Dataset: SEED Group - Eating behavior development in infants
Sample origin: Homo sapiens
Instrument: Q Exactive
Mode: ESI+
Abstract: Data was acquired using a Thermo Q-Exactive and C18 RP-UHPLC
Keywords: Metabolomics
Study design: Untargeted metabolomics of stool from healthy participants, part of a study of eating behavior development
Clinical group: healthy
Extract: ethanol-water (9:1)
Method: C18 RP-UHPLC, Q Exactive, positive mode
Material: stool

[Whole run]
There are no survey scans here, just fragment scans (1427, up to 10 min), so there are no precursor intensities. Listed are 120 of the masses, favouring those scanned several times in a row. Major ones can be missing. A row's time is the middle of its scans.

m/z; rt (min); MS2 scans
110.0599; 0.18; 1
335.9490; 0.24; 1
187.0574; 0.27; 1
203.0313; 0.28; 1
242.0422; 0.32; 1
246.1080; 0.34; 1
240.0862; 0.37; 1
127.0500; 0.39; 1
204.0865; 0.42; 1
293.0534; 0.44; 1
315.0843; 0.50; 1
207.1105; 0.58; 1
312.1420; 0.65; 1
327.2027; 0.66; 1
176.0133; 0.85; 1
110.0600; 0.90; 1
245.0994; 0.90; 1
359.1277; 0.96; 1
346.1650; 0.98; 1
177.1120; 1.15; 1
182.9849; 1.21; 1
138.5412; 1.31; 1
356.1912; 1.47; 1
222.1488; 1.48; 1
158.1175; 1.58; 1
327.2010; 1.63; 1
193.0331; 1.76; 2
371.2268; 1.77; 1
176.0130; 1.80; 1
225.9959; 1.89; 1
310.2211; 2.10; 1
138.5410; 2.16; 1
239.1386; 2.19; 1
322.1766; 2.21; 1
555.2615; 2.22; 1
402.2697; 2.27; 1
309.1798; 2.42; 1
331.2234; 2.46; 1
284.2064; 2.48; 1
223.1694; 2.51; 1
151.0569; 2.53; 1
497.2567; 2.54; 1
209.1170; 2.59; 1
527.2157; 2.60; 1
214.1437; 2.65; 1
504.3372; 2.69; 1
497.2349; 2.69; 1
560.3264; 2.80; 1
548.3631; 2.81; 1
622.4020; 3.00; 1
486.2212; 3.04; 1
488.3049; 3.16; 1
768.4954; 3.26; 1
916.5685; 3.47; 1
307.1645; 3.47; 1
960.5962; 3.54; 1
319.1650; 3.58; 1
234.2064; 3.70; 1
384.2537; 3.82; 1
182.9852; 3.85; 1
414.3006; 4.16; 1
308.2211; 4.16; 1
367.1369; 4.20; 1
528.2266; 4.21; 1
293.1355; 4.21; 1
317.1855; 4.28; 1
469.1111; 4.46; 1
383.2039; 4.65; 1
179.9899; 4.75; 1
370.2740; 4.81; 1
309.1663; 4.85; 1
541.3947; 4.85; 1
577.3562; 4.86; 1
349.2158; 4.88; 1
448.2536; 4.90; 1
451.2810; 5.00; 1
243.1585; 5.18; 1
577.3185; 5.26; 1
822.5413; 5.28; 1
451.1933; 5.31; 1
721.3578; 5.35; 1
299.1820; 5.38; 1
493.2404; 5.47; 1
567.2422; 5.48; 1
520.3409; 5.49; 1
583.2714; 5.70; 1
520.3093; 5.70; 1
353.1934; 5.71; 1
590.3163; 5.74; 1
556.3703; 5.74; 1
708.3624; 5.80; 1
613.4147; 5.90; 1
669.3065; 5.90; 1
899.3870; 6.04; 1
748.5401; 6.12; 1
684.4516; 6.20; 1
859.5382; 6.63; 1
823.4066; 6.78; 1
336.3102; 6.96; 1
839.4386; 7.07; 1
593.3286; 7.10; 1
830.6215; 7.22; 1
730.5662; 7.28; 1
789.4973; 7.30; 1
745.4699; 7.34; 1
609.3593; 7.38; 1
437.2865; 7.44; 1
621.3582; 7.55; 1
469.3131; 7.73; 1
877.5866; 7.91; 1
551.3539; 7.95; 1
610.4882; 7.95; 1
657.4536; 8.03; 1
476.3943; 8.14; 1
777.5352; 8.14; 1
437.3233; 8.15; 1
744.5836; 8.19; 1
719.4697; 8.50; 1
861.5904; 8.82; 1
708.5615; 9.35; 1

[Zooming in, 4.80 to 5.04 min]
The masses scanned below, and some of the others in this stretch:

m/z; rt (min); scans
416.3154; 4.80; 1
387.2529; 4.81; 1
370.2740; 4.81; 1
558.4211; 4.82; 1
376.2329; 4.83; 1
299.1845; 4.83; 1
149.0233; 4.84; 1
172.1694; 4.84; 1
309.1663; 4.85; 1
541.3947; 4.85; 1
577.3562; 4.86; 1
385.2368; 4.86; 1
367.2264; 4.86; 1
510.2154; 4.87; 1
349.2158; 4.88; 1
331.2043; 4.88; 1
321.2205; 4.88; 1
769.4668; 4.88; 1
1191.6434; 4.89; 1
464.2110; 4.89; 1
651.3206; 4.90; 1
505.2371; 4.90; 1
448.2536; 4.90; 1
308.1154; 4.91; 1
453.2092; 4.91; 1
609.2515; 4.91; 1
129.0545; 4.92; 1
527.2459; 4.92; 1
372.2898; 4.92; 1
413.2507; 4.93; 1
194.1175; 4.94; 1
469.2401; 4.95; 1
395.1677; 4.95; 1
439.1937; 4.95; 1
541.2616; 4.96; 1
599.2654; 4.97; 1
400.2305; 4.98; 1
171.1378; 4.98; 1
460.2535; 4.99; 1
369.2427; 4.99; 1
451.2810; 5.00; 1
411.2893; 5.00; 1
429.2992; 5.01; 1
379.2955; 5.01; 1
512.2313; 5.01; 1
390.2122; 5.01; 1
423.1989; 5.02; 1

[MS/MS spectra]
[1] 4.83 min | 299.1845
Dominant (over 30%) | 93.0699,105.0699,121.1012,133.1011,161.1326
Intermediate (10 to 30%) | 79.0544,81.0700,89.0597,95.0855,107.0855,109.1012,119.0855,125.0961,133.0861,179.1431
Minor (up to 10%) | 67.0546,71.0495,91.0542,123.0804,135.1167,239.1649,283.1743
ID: Likely formula C16H26O5 ([M+H]+, ion C16H27O5+).
Assigned peaks:
m/z 67.0546 C5H7+
m/z 71.0495 C4H7O+
m/z 79.0544 C6H7+
m/z 81.0700 C6H9+
m/z 89.0597 C4H9O2+
m/z 91.0542 C7H7+
m/z 93.0699 C7H9+
m/z 95.0855 C7H11+
m/z 105.0699 C8H9+ loss of C8H18O5
m/z 107.0855 C8H11+ loss of C8H16O5
m/z 109.1012 C8H13+ loss of C8H14O5
m/z 119.0855 C9H11+ loss of C7H16O5
m/z 121.1012 C9H13+ loss of C7H14O5
m/z 123.0804 C8H11O+ loss of C8H16O4
m/z 125.0961 C8H13O+ loss of C8H14O4
m/z 135.1167 C10H15+ loss of C6H12O5
m/z 161.1326 C12H17+ loss of C4H10O5
m/z 179.1431 C12H19O+ loss of C4H8O4
m/z 239.1649 C14H23O3+ loss of C2H4O2

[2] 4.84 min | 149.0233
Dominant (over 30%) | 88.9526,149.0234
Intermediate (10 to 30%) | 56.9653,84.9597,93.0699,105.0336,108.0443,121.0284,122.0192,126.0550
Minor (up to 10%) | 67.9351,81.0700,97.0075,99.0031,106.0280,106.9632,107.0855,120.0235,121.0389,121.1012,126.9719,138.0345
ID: Ion formula C8H5O3+; adduct and structure open. This scan alone may not settle the call.

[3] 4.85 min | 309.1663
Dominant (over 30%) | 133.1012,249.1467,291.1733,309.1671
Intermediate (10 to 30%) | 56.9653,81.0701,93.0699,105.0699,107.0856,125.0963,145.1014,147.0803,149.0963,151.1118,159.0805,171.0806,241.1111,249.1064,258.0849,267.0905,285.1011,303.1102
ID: Best ion formula, uncertain: C15H26NaO5+. This scan alone may not settle the call.
Assigned peaks:
m/z 81.0701 C6H9+
m/z 93.0699 C7H9+
m/z 105.0699 C8H9+
m/z 107.0856 C8H11+
m/z 125.0963 C8H13O+ loss of C7H13NaO4
m/z 145.1014 C11H13+
m/z 147.0803 C10H11O+
m/z 149.0963 C10H13O+
m/z 151.1118 C10H15O+ loss of C5H11NaO4
m/z 159.0805 C11H11O+
m/z 171.0806 C12H11O+
m/z 249.1467 C13H22NaO3+ loss of C2H4O2
m/z 309.1671 C15H26NaO5+ (precursor)

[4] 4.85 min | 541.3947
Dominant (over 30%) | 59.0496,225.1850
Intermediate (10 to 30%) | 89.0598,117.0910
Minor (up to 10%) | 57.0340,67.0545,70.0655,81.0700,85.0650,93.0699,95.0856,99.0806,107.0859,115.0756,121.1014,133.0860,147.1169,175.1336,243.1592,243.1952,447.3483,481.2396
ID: [M+H]+ of C27H56O10, probably PPG (9), CC(O)COC(C)COC(C)COC(C)COC(C)COC(C)COC(C)COC(C)COC(C)CO. Likely class: Organooxygen compounds.
Ranked candidates for C27H56O10 [M+H]+:
PPG (9), CC(O)COC(C)COC(C)COC(C)COC(C)COC(C)COC(C)COC(C)COC(C)CO, p=0.87
other, p=0.13
Assigned peaks:
m/z 57.0340 C3H5O+
m/z 59.0496 C3H7O+
m/z 81.0700 C6H9+
m/z 85.0650 C5H9O+
m/z 89.0598 C4H9O2+ from *COC(C)CO
m/z 93.0699 C7H9+
m/z 95.0856 C7H11+
m/z 115.0756 C6H11O2+
m/z 117.0910 C6H13O2+
m/z 121.1014 C9H13+
m/z 175.1336 C9H19O3+
m/z 225.1850 C14H25O2+
m/z 243.1592 C13H23O4+
m/z 243.1952 C14H27O3+

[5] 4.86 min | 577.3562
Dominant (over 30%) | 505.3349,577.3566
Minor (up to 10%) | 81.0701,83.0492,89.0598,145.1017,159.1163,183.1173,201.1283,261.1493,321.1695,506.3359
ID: Small ions: 89.0598 C4H9O2+, 83.0492 C5H7O+.

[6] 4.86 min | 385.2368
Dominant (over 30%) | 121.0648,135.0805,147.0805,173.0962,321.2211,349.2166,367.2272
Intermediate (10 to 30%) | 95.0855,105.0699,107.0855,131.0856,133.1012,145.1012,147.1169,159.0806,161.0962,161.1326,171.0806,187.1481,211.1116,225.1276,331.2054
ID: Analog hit: prednisolone | CC12C=CC(=O)C=C1CCC1C2C(O)CC2(C)C1CCC2(O)C(=O)CO | [M+H-H2O]+ | delta +42.0470 | +C3H6. 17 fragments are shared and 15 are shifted. That gives C24H33O4+. The link is tentative.
Assigned peaks:
m/z 95.0855 C7H11+
m/z 105.0699 C8H9+
m/z 107.0855 C8H11+
m/z 121.0648 C8H9O+
m/z 131.0856 C10H11+
m/z 135.0805 C9H11O+
m/z 145.1012 C11H13+
m/z 147.0805 C10H11O+
m/z 147.1169 C11H15+
m/z 159.0806 C11H11O+
m/z 161.0962 C11H13O+
m/z 161.1326 C12H17+
m/z 171.0806 C12H11O+
m/z 173.0962 C12H13O+
m/z 187.1481 C14H19+ loss of C10H14O4
m/z 211.1116 C15H15O+ loss of C9H18O3
m/z 225.1276 C16H17O+ loss of C8H16O3
m/z 321.2211 C23H29O+ loss of CH2O2 + H2O
m/z 331.2054 C24H27O+ loss of 3 H2O
m/z 349.2166 C24H29O2+ loss of 2 H2O
m/z 367.2272 C24H31O3+ loss of H2O

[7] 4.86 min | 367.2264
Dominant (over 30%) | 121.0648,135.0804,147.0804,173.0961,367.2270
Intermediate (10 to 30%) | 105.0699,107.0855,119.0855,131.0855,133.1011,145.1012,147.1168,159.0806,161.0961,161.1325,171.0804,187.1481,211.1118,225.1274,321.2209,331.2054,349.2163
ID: Ion formula C24H31O3+; adduct and structure open. Likely class: Steroids and steroid derivatives.
Assigned peaks:
m/z 105.0699 C8H9+
m/z 107.0855 C8H11+
m/z 119.0855 C9H11+
m/z 121.0648 C8H9O+
m/z 131.0855 C10H11+
m/z 135.0804 C9H11O+
m/z 145.1012 C11H13+
m/z 147.0804 C10H11O+
m/z 147.1168 C11H15+
m/z 159.0806 C11H11O+
m/z 161.0961 C11H13O+
m/z 161.1325 C12H17+
m/z 171.0804 C12H11O+ loss of C12H20O2
m/z 173.0961 C12H13O+ loss of C12H18O2
m/z 187.1481 C14H19+ loss of C10H12O3
m/z 211.1118 C15H15O+ loss of C9H16O2
m/z 225.1274 C16H17O+ loss of C8H14O2
m/z 321.2209 C23H29O+ loss of CH2O2
m/z 331.2054 C24H27O+ loss of 2 H2O
m/z 349.2163 C24H29O2+ loss of H2O
m/z 367.2270 C24H31O3+ (precursor)

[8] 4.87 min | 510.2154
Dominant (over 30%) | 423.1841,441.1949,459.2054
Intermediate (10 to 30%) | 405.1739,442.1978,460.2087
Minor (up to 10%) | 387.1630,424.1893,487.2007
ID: Tentative formulas, best first: C25H36NO8S+, score 0.77. The first would be C25H35NO8S as [M+H]+. If C25H36NO8S+: fragments: 441.1949 C22H33O7S+, 423.1841 C22H31O6S+, 405.1739 C22H29O5S+, 387.1630 C22H27O4S+.

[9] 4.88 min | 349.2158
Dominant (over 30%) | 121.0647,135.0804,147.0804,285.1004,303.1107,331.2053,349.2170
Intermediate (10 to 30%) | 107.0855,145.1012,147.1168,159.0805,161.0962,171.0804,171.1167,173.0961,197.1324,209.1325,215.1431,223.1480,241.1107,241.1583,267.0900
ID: Ion formula C24H29O2+; adduct and structure open.
Assigned peaks:
m/z 107.0855 C8H11+
m/z 121.0647 C8H9O+
m/z 135.0804 C9H11O+
m/z 145.1012 C11H13+
m/z 147.0804 C10H11O+
m/z 147.1168 C11H15+
m/z 159.0805 C11H11O+ loss of C13H18O
m/z 161.0962 C11H13O+ loss of C13H16O
m/z 171.0804 C12H11O+ loss of C12H18O
m/z 171.1167 C13H15+ loss of C11H14O2
m/z 173.0961 C12H13O+ loss of C12H16O
m/z 197.1324 C15H17+ loss of C9H12O2
m/z 209.1325 C16H17+ loss of C8H12O2
m/z 215.1431 C15H19O+ loss of C9H10O
m/z 223.1480 C17H19+ loss of C7H10O2
m/z 241.1583 C17H21O+ loss of C7H8O
m/z 331.2053 C24H27O+ loss of H2O
m/z 349.2170 C24H29O2+ (precursor)

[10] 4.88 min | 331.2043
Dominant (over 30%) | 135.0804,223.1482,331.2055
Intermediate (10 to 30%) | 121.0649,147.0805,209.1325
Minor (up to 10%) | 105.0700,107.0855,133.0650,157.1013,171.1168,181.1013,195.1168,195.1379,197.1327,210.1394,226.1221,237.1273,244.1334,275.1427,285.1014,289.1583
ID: Small ions: 171.1168 C13H15+, 135.0804 C9H11O+, 121.0649 C8H9O+, 107.0855 C8H11+, 105.0700 C8H9+. Tentative formulas, best first: C16H31N2O3S+, score 0.49; C24H27O+, score 0.28.

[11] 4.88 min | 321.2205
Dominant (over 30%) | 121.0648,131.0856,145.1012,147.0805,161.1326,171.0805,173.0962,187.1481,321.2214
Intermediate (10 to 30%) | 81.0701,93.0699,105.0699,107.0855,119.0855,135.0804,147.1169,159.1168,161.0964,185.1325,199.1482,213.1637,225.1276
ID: Best ion formula, uncertain: C23H29O+.
Assigned peaks:
m/z 81.0701 C6H9+
m/z 93.0699 C7H9+
m/z 105.0699 C8H9+
m/z 107.0855 C8H11+
m/z 119.0855 C9H11+
m/z 121.0648 C8H9O+
m/z 131.0856 C10H11+ loss of C13H18O
m/z 135.0804 C9H11O+ loss of C14H18
m/z 145.1012 C11H13+ loss of C12H16O
m/z 147.0805 C10H11O+ loss of C13H18
m/z 147.1169 C11H15+ loss of C12H14O
m/z 159.1168 C12H15+ loss of C11H14O
m/z 161.0964 C11H13O+ loss of C12H16
m/z 161.1326 C12H17+ loss of C11H12O
m/z 171.0805 C12H11O+ loss of C11H18
m/z 173.0962 C12H13O+ loss of C11H16
m/z 185.1325 C14H17+ loss of C9H12O
m/z 187.1481 C14H19+ loss of C9H10O
m/z 199.1482 C15H19+ loss of C8H10O
m/z 213.1637 C16H21+ loss of C7H8O
m/z 225.1276 C16H17O+ loss of C7H12
m/z 321.2214 C23H29O+ (precursor)

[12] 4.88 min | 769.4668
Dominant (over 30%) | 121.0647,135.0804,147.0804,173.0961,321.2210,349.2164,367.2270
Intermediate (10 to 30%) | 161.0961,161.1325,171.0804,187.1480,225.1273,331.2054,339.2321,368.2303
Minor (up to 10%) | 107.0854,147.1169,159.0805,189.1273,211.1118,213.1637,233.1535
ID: Best ion formula, uncertain: C48H65O8+.
Assigned peaks:
m/z 107.0854 C8H11+
m/z 121.0647 C8H9O+
m/z 135.0804 C9H11O+
m/z 147.0804 C10H11O+
m/z 147.1169 C11H15+
m/z 159.0805 C11H11O+
m/z 161.0961 C11H13O+
m/z 161.1325 C12H17+
m/z 171.0804 C12H11O+
m/z 173.0961 C12H13O+
m/z 187.1480 C14H19+
m/z 189.1273 C13H17O+
m/z 211.1118 C15H15O+
m/z 213.1637 C16H21+
m/z 225.1273 C16H17O+
m/z 233.1535 C15H21O2+
m/z 321.2210 C23H29O+
m/z 331.2054 C24H27O+
m/z 339.2321 C23H31O2+
m/z 349.2164 C24H29O2+
m/z 367.2270 C24H31O3+

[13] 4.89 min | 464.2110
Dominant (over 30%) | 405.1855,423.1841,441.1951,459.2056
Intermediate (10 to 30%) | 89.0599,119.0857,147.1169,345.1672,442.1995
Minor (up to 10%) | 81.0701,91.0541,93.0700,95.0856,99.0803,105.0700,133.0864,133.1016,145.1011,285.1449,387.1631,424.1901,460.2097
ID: Small ions: 147.1169 C11H15+, 145.1011 C11H13+, 119.0857 C9H11+, 105.0700 C8H9+, 99.0803 C6H11O+, 95.0856 C7H11+, 93.0700 C7H9+, 91.0541 C7H7+, 89.0599 C4H9O2+, 81.0701 C6H9+.

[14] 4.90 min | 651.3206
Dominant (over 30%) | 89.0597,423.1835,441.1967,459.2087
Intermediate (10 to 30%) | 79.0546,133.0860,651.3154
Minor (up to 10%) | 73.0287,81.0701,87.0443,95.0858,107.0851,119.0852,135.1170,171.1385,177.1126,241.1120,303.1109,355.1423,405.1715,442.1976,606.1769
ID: Small ions: 171.1385 C10H19O2+, 135.1170 C10H15+, 119.0852 C9H11+, 107.0851 C8H11+, 95.0858 C7H11+, 89.0597 C4H9O2+, 87.0443 C4H7O2+, 81.0701 C6H9+, 79.0546 C6H7+, 73.0287 C3H5O2+. Often a marker: 89.0597 (polyethylene glycol unit); isomers are possible.

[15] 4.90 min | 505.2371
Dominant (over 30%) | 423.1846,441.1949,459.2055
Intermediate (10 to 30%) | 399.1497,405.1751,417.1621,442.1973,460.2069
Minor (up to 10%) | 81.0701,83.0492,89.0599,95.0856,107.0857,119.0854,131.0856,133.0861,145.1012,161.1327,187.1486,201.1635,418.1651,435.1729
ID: Small ions: 161.1327 C12H17+, 119.0854 C9H11+, 107.0857 C8H11+, 95.0856 C7H11+, 89.0599 C4H9O2+, 81.0701 C6H9+.

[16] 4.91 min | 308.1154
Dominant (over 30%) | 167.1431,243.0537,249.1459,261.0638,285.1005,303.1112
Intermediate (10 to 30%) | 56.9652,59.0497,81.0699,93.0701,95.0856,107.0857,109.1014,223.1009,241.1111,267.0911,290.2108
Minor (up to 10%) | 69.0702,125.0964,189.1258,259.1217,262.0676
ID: Small ions: 167.1431 C11H19O+, 125.0964 C8H13O+, 109.1014 C8H13+, 107.0857 C8H11+, 95.0856 C7H11+, 93.0701 C7H9+, 81.0699 C6H9+, 69.0702 C5H9+, 59.0497 C3H7O+.

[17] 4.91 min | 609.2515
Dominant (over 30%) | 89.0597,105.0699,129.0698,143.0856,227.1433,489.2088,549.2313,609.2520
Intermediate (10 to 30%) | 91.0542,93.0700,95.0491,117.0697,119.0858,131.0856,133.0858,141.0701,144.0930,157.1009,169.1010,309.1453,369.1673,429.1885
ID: Likely formula C28H42O13 ([M+Na]+, ion C28H42NaO13+).
Assigned peaks:
m/z 89.0597 C4H9O2+
m/z 91.0542 C7H7+
m/z 93.0700 C7H9+
m/z 95.0491 C6H7O+
m/z 105.0699 C8H9+
m/z 117.0697 C9H9+
m/z 119.0858 C9H11+
m/z 129.0698 C10H9+
m/z 131.0856 C10H11+
m/z 141.0701 C11H9+
m/z 143.0856 C11H11+
m/z 144.0930 C11H12+•
m/z 157.1009 C12H13+
m/z 169.1010 C13H13+
m/z 227.1433 C16H19O+
m/z 309.1453 C18H22NaO3+
m/z 369.1673 C20H26NaO5+
m/z 429.1885 C22H30NaO7+ loss of C6H12O6
m/z 489.2088 C24H34NaO9+ loss of C4H8O4
m/z 549.2313 C26H38NaO11+ loss of C2H4O2
m/z 609.2520 C28H42NaO13+ (precursor)

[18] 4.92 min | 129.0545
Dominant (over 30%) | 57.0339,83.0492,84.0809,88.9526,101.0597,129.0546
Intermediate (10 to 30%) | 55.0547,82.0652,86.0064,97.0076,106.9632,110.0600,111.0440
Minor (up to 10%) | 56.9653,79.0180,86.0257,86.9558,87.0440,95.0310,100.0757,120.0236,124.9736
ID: Mass differences fit H2O to 111.0440, CO to 101.0597, CH2O2 to 83.0492, C2H2O3 to 55.0547. Small ions: 111.0440 C6H7O2+, 101.0597 C5H9O2+, 87.0440 C4H7O2+, 83.0492 C5H7O+, 57.0339 C3H5O+, 55.0547 C4H7+.

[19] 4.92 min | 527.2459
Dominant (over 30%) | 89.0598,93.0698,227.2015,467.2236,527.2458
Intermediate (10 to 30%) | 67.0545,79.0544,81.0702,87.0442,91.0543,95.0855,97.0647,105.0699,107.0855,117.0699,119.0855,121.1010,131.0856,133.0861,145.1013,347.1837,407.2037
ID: Mass differences fit C6H12O6 to 347.1837. Small ions: 145.1013 C11H13+, 131.0856 C10H11+, 121.1010 C9H13+, 119.0855 C9H11+, 117.0699 C9H9+, 107.0855 C8H11+, 105.0699 C8H9+, 97.0647 C6H9O+, 95.0855 C7H11+, 93.0698 C7H9+, 91.0543 C7H7+, 89.0598 C4H9O2+, 87.0442 C4H7O2+, 81.0702 C6H9+, 79.0544 C6H7+, 67.0545 C5H7+. Often a marker: 91.0543 (benzyl or tropylium), 89.0598 (polyethylene glycol unit); isomers are possible. Tentative formulas, best first: C24H40NaO11+, score 0.35.

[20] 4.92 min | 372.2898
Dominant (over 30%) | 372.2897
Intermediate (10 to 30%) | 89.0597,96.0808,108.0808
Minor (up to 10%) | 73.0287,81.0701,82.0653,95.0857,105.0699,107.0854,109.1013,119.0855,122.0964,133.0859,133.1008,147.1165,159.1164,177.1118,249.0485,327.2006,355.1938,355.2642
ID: Likely formula C24H37NO2 ([M+H]+, ion C24H38NO2+). Likely class: Steroids and steroid derivatives.
Assigned peaks:
m/z 73.0287 C3H5O2+
m/z 81.0701 C6H9+
m/z 82.0653 C5H8N+
m/z 95.0857 C7H11+
m/z 96.0808 C6H10N+
m/z 105.0699 C8H9+
m/z 107.0854 C8H11+
m/z 108.0808 C7H10N+
m/z 109.1013 C8H13+
m/z 119.0855 C9H11+
m/z 122.0964 C8H12N+
m/z 147.1165 C11H15+
m/z 159.1164 C12H15+
m/z 355.2642 C24H35O2+ loss of NH3
m/z 372.2897 C24H38NO2+ (precursor)

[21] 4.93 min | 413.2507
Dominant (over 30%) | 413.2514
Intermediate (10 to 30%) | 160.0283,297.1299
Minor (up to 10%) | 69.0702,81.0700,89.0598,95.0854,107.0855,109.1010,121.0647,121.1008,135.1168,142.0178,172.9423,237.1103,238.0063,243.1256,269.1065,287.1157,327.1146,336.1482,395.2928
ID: Small ions: 135.1168 C10H15+, 121.1008 C9H13+, 121.0647 C8H9O+, 109.1010 C8H13+, 107.0855 C8H11+, 95.0854 C7H11+, 89.0598 C4H9O2+, 81.0700 C6H9+, 69.0702 C5H9+. Often a marker: 89.0598 (polyethylene glycol unit); isomers are possible.

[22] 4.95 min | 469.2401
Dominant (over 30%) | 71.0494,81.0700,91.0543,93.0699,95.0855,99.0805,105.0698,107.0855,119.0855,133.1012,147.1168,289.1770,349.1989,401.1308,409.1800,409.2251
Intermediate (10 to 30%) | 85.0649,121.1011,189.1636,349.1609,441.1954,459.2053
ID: Mass differences fit C6H12O6 to 289.1770. Small ions: 147.1168 C11H15+, 121.1011 C9H13+, 119.0855 C9H11+, 107.0855 C8H11+, 105.0698 C8H9+, 99.0805 C6H11O+, 95.0855 C7H11+, 93.0699 C7H9+, 91.0543 C7H7+, 85.0649 C5H9O+, 81.0700 C6H9+, 71.0494 C4H7O+. Often a marker: 91.0543 (benzyl or tropylium); isomers are possible.

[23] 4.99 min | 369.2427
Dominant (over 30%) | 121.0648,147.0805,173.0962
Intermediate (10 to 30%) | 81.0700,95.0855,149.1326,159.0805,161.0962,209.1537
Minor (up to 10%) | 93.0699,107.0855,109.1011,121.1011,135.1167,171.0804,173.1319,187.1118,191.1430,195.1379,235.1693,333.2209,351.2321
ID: Level 3: related to the [M+H-H2O]+ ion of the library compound, CC(CCCO)C1CCC2C3C(O)CC4=CC(=O)C=CC4(C)C3CCC12C, with +O -H2 (+13.9793 Da). (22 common, 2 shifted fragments) That gives C24H33O3+. The link is tentative.
Assigned peaks:
m/z 95.0855 C7H11+
m/z 107.0855 C8H11+
m/z 109.1011 C8H13+
m/z 121.0648 C8H9O+
m/z 121.1011 C9H13+
m/z 135.1167 C10H15+
m/z 147.0805 C10H11O+
m/z 149.1326 C11H17+
m/z 159.0805 C11H11O+
m/z 161.0962 C11H13O+
m/z 171.0804 C12H11O+ loss of C12H22O2
m/z 173.0962 C12H13O+ loss of C12H20O2
m/z 187.1118 C13H15O+ loss of C11H18O2
m/z 191.1430 C13H19O+ loss of C11H14O2

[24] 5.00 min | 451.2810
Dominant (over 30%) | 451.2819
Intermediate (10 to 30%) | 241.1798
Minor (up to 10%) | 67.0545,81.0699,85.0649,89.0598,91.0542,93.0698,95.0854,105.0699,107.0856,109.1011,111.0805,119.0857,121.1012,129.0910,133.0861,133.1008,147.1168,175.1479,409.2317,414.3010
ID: Best ion formula, uncertain: C27H40NaO4+. This ion alone may not settle the call.
Assigned peaks:
m/z 67.0545 C5H7+
m/z 81.0699 C6H9+
m/z 85.0649 C5H9O+
m/z 91.0542 C7H7+
m/z 93.0698 C7H9+
m/z 95.0854 C7H11+
m/z 105.0699 C8H9+
m/z 107.0856 C8H11+
m/z 109.1011 C8H13+
m/z 111.0805 C7H11O+
m/z 119.0857 C9H11+
m/z 121.1012 C9H13+
m/z 129.0910 C7H13O2+
m/z 147.1168 C11H15+
m/z 175.1479 C13H19+
m/z 241.1798 C14H25O3+
m/z 451.2819 C27H40NaO4+ (precursor)

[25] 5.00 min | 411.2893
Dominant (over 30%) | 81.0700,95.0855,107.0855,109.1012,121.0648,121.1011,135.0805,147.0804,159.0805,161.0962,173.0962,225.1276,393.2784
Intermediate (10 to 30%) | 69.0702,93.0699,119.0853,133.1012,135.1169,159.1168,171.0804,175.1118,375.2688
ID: Ion formula C27H39O3+; adduct and structure open. Likely class: Steroids and steroid derivatives.
Assigned peaks:
m/z 69.0702 C5H9+
m/z 81.0700 C6H9+
m/z 93.0699 C7H9+
m/z 95.0855 C7H11+
m/z 107.0855 C8H11+
m/z 109.1012 C8H13+
m/z 119.0853 C9H11+
m/z 121.0648 C8H9O+
m/z 121.1011 C9H13+
m/z 135.0805 C9H11O+
m/z 135.1169 C10H15+
m/z 147.0804 C10H11O+
m/z 159.0805 C11H11O+
m/z 159.1168 C12H15+
m/z 161.0962 C11H13O+
m/z 171.0804 C12H11O+
m/z 173.0962 C12H13O+
m/z 175.1118 C12H15O+
m/z 225.1276 C16H17O+ loss of C11H22O2
m/z 375.2688 C27H35O+ loss of 2 H2O
m/z 393.2784 C27H37O2+ loss of H2O

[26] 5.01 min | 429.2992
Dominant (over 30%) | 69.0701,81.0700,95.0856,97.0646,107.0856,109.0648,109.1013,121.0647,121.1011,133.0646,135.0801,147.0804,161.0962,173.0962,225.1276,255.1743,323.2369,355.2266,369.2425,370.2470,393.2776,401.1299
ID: Ion formula C27H41O4+; adduct and structure open.
Assigned peaks:
m/z 69.0701 C5H9+
m/z 81.0700 C6H9+
m/z 95.0856 C7H11+
m/z 97.0646 C6H9O+
m/z 107.0856 C8H11+
m/z 109.0648 C7H9O+
m/z 109.1013 C8H13+
m/z 121.0647 C8H9O+
m/z 121.1011 C9H13+
m/z 133.0646 C9H9O+
m/z 135.0801 C9H11O+
m/z 147.0804 C10H11O+
m/z 161.0962 C11H13O+
m/z 173.0962 C12H13O+
m/z 225.1276 C16H17O+
m/z 255.1743 C18H23O+ loss of C9H18O3
m/z 323.2369 C23H31O+ loss of C4H10O3
m/z 355.2266 C23H31O3+ loss of C4H10O
m/z 369.2425 C24H33O3+ loss of C3H8O
m/z 393.2776 C27H37O2+ loss of 2 H2O

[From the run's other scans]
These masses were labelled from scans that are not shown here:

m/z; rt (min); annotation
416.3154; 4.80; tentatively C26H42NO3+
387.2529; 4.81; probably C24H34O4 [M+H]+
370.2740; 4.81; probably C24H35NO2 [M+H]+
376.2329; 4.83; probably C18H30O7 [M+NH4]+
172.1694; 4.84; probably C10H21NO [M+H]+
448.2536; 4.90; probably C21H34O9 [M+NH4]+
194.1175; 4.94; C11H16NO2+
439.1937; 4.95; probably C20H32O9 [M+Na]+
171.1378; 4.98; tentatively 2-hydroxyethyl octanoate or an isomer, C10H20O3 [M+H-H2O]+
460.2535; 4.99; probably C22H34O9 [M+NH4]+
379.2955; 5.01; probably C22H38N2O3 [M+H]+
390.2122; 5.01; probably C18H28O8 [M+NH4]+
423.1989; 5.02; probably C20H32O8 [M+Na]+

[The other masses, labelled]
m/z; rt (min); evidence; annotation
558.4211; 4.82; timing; probably [M+NH4]+ of the molecule that gives 541.3947 (likely PPG (9)), usually a lab contaminant
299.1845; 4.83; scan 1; probably C16H26O5 [M+H]+
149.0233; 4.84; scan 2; probably C8H5O3+
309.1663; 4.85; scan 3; tentatively C15H26NaO5+
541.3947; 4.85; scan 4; likely PPG (9), C27H56O10 [M+H]+, usually a lab contaminant
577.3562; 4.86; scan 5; unknown
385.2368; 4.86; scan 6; C24H33O4+
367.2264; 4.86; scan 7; C24H31O3+
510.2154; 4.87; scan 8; unknown
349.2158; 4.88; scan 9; C24H29O2+
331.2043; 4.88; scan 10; unknown
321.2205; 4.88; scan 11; tentatively C23H29O+
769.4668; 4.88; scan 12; tentatively C48H65O8+
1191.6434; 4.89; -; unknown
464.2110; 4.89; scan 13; unknown
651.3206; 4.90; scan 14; unknown
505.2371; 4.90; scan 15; unknown
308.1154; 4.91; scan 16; unknown
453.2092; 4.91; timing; probably [M+Na]+ of the molecule that gives 448.2536 (C21H34O9)
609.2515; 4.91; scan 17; probably C28H42O13 [M+Na]+
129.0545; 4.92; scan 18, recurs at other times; unknown (perhaps background, or a peak's tail)
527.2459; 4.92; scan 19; unknown
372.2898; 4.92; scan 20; probably C24H37NO2 [M+H]+
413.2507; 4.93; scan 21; unknown
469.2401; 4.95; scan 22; unknown
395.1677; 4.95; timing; probably [M+Na]+ of the molecule that gives 390.2122 (C18H28O8)
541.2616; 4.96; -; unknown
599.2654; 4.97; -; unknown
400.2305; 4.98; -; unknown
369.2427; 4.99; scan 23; C24H33O3+
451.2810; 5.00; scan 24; tentatively C27H40NaO4+
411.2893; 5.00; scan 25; C27H39O3+
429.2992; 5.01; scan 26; C27H41O4+
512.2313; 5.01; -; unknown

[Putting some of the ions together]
- At 4.85 min, 2 masses probably come from one molecule, likely PPG (9) (C27H56O10), usually a lab contaminant: 541.3947 [M+H]+ and 558.4211 [M+NH4]+.
- At 4.90 min, 2 masses probably come from one molecule, C21H34O9: 448.2536 [M+NH4]+ and 453.2092 [M+Na]+.
- At 5.01 min, 2 masses probably come from one molecule, C18H28O8: 390.2122 [M+NH4]+ and 395.1677 [M+Na]+.